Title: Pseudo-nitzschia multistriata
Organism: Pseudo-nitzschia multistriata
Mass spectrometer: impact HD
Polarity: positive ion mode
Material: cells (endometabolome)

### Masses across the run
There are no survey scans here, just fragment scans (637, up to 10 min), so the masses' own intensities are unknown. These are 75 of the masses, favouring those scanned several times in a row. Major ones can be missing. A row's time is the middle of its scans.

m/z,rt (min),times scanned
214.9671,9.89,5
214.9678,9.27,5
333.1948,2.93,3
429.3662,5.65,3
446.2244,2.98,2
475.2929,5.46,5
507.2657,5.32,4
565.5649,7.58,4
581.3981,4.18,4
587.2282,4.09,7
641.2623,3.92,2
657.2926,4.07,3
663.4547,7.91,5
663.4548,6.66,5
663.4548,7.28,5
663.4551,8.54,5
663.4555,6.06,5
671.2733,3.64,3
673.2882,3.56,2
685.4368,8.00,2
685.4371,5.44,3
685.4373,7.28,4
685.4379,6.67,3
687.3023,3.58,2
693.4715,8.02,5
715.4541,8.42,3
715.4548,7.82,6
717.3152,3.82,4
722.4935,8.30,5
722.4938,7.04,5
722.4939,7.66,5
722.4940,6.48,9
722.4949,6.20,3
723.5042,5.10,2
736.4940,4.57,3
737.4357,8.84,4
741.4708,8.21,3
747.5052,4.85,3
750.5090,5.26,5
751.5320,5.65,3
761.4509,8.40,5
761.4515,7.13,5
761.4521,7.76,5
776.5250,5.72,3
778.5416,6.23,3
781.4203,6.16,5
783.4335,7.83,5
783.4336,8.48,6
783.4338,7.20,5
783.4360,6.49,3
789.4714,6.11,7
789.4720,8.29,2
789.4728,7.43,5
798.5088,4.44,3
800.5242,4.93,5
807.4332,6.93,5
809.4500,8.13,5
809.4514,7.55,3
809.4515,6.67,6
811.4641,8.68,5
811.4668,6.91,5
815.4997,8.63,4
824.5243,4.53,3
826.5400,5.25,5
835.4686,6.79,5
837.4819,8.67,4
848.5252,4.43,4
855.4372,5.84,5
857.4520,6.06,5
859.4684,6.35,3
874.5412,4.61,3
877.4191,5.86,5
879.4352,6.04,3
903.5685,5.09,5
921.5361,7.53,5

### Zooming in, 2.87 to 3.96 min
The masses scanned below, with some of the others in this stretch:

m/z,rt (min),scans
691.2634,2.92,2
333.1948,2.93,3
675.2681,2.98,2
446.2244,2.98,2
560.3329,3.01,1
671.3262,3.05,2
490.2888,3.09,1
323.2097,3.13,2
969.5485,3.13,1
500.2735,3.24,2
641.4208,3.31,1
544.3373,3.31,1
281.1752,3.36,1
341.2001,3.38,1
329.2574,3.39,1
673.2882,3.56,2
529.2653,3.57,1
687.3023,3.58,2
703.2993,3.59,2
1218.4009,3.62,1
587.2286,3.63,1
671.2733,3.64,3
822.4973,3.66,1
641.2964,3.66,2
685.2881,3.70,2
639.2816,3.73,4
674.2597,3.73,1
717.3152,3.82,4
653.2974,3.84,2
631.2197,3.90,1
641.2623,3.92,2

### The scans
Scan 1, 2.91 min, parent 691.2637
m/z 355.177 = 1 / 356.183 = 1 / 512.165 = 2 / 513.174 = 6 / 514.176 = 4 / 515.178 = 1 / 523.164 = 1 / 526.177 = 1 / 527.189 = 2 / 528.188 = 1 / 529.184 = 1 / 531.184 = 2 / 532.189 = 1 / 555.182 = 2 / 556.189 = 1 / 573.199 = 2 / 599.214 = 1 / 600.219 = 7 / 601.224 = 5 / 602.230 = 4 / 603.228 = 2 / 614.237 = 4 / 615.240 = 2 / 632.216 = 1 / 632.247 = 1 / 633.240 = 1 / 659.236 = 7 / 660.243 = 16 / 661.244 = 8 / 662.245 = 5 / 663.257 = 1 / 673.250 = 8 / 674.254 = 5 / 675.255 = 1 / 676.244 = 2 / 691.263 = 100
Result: Mass differences fit H2O to 673.250, CH4O to 659.236. No confident formula. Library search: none.

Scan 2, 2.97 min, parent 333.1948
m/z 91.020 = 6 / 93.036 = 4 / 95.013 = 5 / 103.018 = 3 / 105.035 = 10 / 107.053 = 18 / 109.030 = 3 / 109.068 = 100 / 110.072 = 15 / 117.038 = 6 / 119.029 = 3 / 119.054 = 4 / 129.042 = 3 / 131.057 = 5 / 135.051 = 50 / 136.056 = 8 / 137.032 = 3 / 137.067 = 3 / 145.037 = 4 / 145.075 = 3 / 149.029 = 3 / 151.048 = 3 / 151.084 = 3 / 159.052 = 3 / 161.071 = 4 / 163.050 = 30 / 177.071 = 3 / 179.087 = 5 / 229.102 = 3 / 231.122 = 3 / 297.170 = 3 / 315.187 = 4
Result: Low-mass fragments fit 95.013 C5H3O2+. No confident formula. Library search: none.

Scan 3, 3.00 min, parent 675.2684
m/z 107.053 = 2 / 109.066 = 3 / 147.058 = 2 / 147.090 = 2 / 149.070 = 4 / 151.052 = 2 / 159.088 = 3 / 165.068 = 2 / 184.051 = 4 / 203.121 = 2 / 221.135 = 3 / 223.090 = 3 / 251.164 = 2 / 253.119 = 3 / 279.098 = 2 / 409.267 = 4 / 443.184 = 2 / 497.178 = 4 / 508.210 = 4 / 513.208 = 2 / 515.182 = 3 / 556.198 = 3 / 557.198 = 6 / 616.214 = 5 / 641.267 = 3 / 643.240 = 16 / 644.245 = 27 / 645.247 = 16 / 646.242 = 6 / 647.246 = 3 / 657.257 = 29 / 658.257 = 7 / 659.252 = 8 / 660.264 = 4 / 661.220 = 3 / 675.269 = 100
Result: Mass differences fit H2O to 657.257, CH4O to 643.240. No confident formula. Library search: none.

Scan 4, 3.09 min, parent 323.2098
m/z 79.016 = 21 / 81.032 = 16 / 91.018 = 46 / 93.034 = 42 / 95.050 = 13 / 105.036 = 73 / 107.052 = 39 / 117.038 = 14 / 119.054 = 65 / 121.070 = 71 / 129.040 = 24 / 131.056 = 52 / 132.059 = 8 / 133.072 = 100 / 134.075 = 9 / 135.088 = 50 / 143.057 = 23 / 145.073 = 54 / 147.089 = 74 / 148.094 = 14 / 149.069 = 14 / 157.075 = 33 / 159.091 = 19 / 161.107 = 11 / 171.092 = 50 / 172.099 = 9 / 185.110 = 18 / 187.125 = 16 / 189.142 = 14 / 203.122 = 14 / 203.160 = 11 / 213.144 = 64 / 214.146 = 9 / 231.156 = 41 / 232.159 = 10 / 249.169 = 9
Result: Low-mass fragments fit 171.092 C11H11N2+, 161.107 C10H13N2+, 93.034 C6H5O+. No confident formula. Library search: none.

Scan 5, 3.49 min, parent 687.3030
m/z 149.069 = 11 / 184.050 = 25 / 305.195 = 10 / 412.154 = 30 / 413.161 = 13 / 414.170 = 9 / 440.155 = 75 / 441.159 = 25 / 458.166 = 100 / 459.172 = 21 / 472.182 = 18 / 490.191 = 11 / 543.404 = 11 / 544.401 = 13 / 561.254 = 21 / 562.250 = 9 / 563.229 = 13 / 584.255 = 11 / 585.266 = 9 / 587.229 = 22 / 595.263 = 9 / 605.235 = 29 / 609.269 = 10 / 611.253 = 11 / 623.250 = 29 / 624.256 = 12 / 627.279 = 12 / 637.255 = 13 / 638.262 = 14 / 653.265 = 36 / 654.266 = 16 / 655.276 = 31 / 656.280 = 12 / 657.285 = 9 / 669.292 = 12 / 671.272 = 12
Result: Ion formula probably C37H43N4O9+. A better scan would help confirm this.
Peaks:
  412.154: C26H22NO4+
  414.170: C26H24NO4+
  440.155: C18H24N4O9+•
  561.254: C27H37N4O9+
  563.229: C32H35O9+
  611.253: C36H37NO8+•
  623.250: C35H35N4O7+
  624.256: C35H36N4O7+•
  655.276: C36H39N4O8+ loss of CH4O
  669.292: C37H41N4O8+ loss of H2O
  671.272: C36H39N4O9+ loss of CH4

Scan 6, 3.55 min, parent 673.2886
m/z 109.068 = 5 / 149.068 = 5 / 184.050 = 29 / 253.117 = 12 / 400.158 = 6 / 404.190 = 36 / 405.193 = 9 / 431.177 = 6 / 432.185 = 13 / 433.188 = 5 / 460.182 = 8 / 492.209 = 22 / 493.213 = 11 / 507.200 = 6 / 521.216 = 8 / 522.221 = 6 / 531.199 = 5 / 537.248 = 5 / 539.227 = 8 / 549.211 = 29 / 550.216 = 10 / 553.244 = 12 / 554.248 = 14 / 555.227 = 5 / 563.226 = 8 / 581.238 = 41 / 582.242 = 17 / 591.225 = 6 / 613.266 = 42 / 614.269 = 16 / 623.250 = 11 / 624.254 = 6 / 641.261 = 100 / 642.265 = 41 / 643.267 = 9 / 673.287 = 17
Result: Ion C36H41N4O9+, likely [M+H]+ of C36H40N4O9; structure open.
Peaks:
  404.190: C16H28N4O8+•
  431.177: C17H27N4O9+
  432.185: C17H28N4O9+•
  492.209: C24H32N2O9+•
  539.227: C30H35O9+
  549.211: C31H33O9+
  581.238: C33H33N4O6+ loss of C3H8O3
  613.266: C34H37N4O7+ loss of C2H4O2
  623.250: C35H35N4O7+
  641.261: C35H37N4O8+ loss of CH4O
  673.287: C36H41N4O9+ (precursor)

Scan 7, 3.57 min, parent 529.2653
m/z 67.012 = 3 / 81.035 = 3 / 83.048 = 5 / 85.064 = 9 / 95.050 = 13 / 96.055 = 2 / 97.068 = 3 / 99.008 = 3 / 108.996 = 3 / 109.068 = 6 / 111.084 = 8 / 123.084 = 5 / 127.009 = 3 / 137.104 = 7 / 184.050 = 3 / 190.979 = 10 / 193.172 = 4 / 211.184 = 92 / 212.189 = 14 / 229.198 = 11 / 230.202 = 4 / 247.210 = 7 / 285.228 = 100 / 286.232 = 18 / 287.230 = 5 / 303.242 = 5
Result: Low-mass fragments fit 95.050 C6H7O+, 85.064 C5H9O+. No confident formula. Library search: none.

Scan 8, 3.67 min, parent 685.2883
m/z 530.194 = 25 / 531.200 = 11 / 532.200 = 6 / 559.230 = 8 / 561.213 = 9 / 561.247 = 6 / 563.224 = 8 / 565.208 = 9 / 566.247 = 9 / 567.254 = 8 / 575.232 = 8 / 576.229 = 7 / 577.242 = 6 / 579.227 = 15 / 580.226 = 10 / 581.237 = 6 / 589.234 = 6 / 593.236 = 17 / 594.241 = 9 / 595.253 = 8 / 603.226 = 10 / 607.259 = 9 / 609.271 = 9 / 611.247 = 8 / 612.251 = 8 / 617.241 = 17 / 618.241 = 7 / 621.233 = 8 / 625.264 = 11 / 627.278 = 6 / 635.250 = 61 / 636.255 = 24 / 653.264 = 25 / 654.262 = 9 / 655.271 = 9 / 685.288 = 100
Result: Ion C37H41N4O9+, likely [M+H]+ of C37H40N4O9; structure open.
Peaks:
  559.230: C31H33N3O7+•
  561.213: C32H33O9+
  563.224: C30H33N3O8+•
  565.208: C32H29N4O6+
  575.232: C36H33NO6+•
  577.242: C33H37O9+
  579.227: C35H33NO7+•
  589.234: C36H33N2O6+
  593.236: C31H35N3O9+•
  609.271: C35H37N4O6+ loss of C2H4O3
  617.241: C36H33N4O6+
  621.233: C35H33N4O7+
  625.264: C35H37N4O7+ loss of C2H4O2
  635.250: C36H35N4O7+
  685.288: C37H41N4O9+ (precursor)

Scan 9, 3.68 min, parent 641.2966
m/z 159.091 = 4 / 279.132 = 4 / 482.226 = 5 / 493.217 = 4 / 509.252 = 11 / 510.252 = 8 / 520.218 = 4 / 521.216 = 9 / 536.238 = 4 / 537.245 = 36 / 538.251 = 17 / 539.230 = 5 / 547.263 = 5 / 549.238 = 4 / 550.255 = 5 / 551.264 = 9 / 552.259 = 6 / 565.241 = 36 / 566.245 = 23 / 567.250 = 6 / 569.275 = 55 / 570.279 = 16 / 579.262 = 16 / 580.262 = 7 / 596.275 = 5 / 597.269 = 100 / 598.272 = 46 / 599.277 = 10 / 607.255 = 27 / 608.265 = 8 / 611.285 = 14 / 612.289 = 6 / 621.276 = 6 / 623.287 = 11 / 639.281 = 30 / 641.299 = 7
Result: Mass differences fit CH2O to 611.285, C5H8O4 to 509.252. No confident formula. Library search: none.

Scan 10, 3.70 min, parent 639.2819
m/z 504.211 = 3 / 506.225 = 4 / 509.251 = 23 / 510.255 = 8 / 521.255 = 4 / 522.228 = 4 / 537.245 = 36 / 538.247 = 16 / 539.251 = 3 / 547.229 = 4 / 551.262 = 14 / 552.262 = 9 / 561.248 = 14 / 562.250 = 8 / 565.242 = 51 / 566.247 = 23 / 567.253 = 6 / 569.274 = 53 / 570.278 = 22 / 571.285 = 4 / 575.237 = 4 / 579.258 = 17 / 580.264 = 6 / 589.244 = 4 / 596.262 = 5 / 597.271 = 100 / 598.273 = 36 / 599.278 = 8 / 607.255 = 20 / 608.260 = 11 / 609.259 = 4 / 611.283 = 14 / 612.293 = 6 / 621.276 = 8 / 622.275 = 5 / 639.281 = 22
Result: Ion C36H39N4O7+, likely [M+H]+ of C36H38N4O7; structure open. A better scan would help confirm this.
Peaks:
  509.251: C28H35N3O6+•
  537.245: C29H35N3O7+•
  561.248: C34H33N4O4+ loss of C2H6O3
  569.274: C33H37N4O5+ loss of C3H2O2
  589.244: C35H33N4O5+
  597.271: C34H37N4O6+ loss of C2H2O
  607.255: C35H35N4O6+ loss of CH4O
  639.281: C36H39N4O7+ (precursor)
Candidates for C36H38N4O7 [M+H]+, with the chance of each:
  C=CC1=C(C)C(C=C2N=C(C3=c4[nH]c(=Cc5[nH]c(C=O)c(C)c5CC)c(C)c4C(=O)C3C(=O)OC)C(CCC(=O)OC)C2C)=NC1=O, p=0.14
  C=Cc1c2[nH]c(c1CO)C=C1NC(=C3c4[nH]c(c(C)c4C(=O)C3C(=O)OC)C=c3[nH]c(c(C=O)c3CC)=C2)C(CCC(=O)OC)C1C, p=0.05
  C=Cc1c2[nH]c(c1C)C=C1NC(=C3c4[nH]c(c(CO)c4C(=O)C3C(=O)OC)C=c3[nH]c(c(C=O)c3CC)=C2)C(CCC(=O)OC)C1C, p=0.03
  other, p=0.78

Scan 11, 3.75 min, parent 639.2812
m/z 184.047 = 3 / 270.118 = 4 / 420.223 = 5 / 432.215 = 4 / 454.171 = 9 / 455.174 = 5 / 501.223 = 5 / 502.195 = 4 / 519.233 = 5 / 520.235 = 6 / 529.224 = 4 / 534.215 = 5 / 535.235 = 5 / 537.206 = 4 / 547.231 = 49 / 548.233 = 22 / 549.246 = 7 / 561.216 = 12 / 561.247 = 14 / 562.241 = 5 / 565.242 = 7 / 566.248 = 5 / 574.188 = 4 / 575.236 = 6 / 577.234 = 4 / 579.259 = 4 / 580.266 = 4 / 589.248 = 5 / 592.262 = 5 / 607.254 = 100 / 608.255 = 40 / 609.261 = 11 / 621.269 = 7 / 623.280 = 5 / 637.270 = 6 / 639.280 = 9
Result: Ion C36H39N4O7+, likely [M+H]+ of C36H38N4O7; structure open. Class: Tetrapyrroles and derivatives.
Peaks:
  529.224: C33H29N4O3+
  535.235: C32H31N4O4+
  547.231: C30H33N3O7+•
  561.216: C35H31NO6+•
  561.247: C31H35N3O7+•
  579.259: C34H35N4O5+ loss of C2H4O2
  607.254: C35H35N4O6+ loss of CH4O
  621.269: C36H37N4O6+ loss of H2O
  639.280: C36H39N4O7+ (precursor)
Candidates for C36H38N4O7 [M+H]+, with the chance of each:
  C=CC1=C(C)C(C=C2N=C(C3=c4[nH]c(=Cc5[nH]c(C=O)c(C)c5CC)c(C)c4C(=O)C3C(=O)OC)C(CCC(=O)OC)C2C)=NC1=O, p=0.19
  C=Cc1c2[nH]c(c1CO)C=C1NC(=C3c4[nH]c(c(C)c4C(=O)C3C(=O)OC)C=c3[nH]c(c(C=O)c3CC)=C2)C(CCC(=O)OC)C1C, p=0.07
  C=Cc1c2[nH]c(c1C)C=C1NC(=C3c4[nH]c(c(CO)c4C(=O)C3C(=O)OC)C=c3[nH]c(c(C=O)c3CC)=C2)C(CCC(=O)OC)C1C, p=0.05
  other, p=0.69

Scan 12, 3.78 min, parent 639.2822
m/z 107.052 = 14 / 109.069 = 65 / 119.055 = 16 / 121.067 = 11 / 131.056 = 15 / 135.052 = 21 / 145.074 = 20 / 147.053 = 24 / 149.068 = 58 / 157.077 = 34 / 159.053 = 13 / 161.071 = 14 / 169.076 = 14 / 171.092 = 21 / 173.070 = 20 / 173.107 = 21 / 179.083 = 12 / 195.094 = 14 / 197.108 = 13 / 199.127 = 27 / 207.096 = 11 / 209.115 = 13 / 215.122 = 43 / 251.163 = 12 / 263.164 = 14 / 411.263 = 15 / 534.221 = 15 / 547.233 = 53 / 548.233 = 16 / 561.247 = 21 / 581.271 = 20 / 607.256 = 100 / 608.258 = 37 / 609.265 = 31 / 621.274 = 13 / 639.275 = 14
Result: Ion C36H39N4O7+, likely [M+H]+ of C36H38N4O7; structure open. Class: Tetrapyrroles and derivatives. A better scan would help confirm this.
Peaks:
  157.077: C10H9N2+
  161.071: C9H9N2O+
  169.076: C11H9N2+
  171.092: C11H11N2+
  173.070: C10H9N2O+
  173.107: C11H13N2+
  197.108: C13H13N2+
  251.163: C13H21N3O2+•
  263.164: C16H23O3+
  547.233: C33H31N4O4+ loss of C3H8O3
  561.247: C31H35N3O7+•
  607.256: C35H35N4O6+ loss of CH4O
  639.275: C36H39N4O7+ (precursor)
Candidates for C36H38N4O7 [M+H]+, with the chance of each:
  C=CC1=C(C)C(C=C2N=C(C3=c4[nH]c(=Cc5[nH]c(C=O)c(C)c5CC)c(C)c4C(=O)C3C(=O)OC)C(CCC(=O)OC)C2C)=NC1=O, p=0.14
  C=Cc1c2[nH]c(c1CO)C=C1NC(=C3c4[nH]c(c(C)c4C(=O)C3C(=O)OC)C=c3[nH]c(c(C=O)c3CC)=C2)C(CCC(=O)OC)C1C, p=0.05
  C=Cc1c2[nH]c(c1C)C=C1NC(=C3c4[nH]c(c(CO)c4C(=O)C3C(=O)OC)C=c3[nH]c(c(C=O)c3CC)=C2)C(CCC(=O)OC)C1C, p=0.03
  other, p=0.78

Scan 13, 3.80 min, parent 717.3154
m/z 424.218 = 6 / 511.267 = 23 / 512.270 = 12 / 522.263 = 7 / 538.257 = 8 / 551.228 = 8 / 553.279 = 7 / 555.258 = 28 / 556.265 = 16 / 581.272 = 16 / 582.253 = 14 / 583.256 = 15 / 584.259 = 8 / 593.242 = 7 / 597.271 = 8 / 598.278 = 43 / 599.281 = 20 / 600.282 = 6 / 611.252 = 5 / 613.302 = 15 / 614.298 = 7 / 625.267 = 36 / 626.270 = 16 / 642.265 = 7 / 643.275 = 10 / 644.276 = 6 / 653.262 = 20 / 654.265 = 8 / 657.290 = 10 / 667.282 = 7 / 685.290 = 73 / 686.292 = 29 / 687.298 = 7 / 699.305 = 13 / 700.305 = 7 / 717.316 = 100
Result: Mass differences fit H2O to 699.305, CH4O to 685.290. No confident formula. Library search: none.

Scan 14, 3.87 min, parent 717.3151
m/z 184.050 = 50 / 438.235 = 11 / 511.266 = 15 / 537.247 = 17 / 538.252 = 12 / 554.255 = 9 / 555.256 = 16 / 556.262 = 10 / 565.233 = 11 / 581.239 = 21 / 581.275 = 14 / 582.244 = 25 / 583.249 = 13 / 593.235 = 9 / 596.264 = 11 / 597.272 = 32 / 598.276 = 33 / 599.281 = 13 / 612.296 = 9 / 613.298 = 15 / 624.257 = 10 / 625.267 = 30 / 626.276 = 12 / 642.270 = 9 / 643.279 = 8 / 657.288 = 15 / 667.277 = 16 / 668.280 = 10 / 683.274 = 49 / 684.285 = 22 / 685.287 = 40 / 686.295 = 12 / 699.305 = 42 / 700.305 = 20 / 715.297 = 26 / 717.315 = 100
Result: Mass differences fit CH4O to 685.287. Candidate ion formulas, none certain: C39H49N4O5S2+, score 0.80. If right, neutral C39H48N4O5S2, [M+H]+. If C39H49N4O5S2+: fragment formulas: 699.305 C39H47N4O4S2+, 685.287 C38H45N4O4S2+, 683.274 C38H43N4O4S2+, 667.277 C38H43N4O3S2+, 642.270 C38H44NO4S2+, 626.276 C38H44NO3S2+, 625.267 C36H41N4O2S2+, 624.257 C33H42N3O5S2+, 612.296 C38H46NO2S2+, 598.276 C32H44N3O4S2+, 596.264 C37H42NO2S2+, 593.235 C37H37O5S+, 582.244 C31H40N3O4S2+, 556.262 C33H38N3O3S+, 554.255 C35H40NOS2+, 538.252 C33H36N3O2S+, 537.247 C35H37O3S+. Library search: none.

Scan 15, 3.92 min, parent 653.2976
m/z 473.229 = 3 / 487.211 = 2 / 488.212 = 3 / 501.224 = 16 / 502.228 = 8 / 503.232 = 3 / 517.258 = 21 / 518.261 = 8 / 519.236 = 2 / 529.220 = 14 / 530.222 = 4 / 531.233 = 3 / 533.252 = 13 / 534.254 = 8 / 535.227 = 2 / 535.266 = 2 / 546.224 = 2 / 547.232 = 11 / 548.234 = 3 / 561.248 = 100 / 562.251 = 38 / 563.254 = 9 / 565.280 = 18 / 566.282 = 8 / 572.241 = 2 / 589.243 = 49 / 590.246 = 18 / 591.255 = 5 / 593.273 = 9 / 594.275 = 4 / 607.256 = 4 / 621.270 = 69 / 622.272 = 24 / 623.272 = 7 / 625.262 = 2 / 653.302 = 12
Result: Ion C37H41N4O7+, likely [M+H]+ of C37H40N4O7; structure open. Class: Tetrapyrroles and derivatives.
Peaks:
  502.228: C36H28N3+
  547.232: C30H33N3O7+•
  565.280: C34H37N4O4+ loss of C3H4O3
  589.243: C35H33N4O5+
  607.256: C35H35N4O6+ loss of C2H6O
  621.270: C36H37N4O6+ loss of CH4O
  653.302: C37H41N4O7+ (precursor)
Candidates for C37H40N4O7 [M+H]+, with the chance of each:
  C=Cc1c(C)c2cc3nc(c4c5nc(cc6[nH]c(cc1[nH]2)c(C)c6CC)C(C)=C5C(=O)OC4(OC)C(=O)OC)C(CCC(=O)OC)C3C, p=0.08
  C=Cc1c(C)c2cc3nc(c(C(=O)C(=O)OC)c4nc(cc5[nH]c(cc1[nH]2)c(C)c5CC)C(C)=C4C(=O)OC)C(CCC(=O)OC)C3C (in silico), p=0.03
  other, p=0.89

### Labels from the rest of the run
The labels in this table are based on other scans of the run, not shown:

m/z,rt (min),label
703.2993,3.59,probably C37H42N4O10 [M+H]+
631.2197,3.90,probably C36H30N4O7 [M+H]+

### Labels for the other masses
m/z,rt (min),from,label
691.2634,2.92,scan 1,unknown
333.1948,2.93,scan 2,unknown
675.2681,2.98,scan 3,unknown
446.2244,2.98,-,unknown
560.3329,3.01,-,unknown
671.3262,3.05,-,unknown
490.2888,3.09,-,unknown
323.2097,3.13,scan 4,unknown
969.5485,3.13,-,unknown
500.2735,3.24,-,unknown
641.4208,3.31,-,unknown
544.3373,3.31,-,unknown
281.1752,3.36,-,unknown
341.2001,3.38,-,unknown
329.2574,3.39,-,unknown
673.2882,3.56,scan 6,probably C36H40N4O9 [M+H]+
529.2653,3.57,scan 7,unknown
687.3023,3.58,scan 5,tentatively C37H43N4O9+
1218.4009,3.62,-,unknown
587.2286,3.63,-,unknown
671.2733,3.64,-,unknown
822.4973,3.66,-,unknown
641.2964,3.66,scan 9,unknown
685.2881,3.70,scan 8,probably C37H40N4O9 [M+H]+
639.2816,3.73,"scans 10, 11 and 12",probably C36H38N4O7 [M+H]+
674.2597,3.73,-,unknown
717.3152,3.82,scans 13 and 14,unknown
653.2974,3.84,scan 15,probably C37H40N4O7 [M+H]+
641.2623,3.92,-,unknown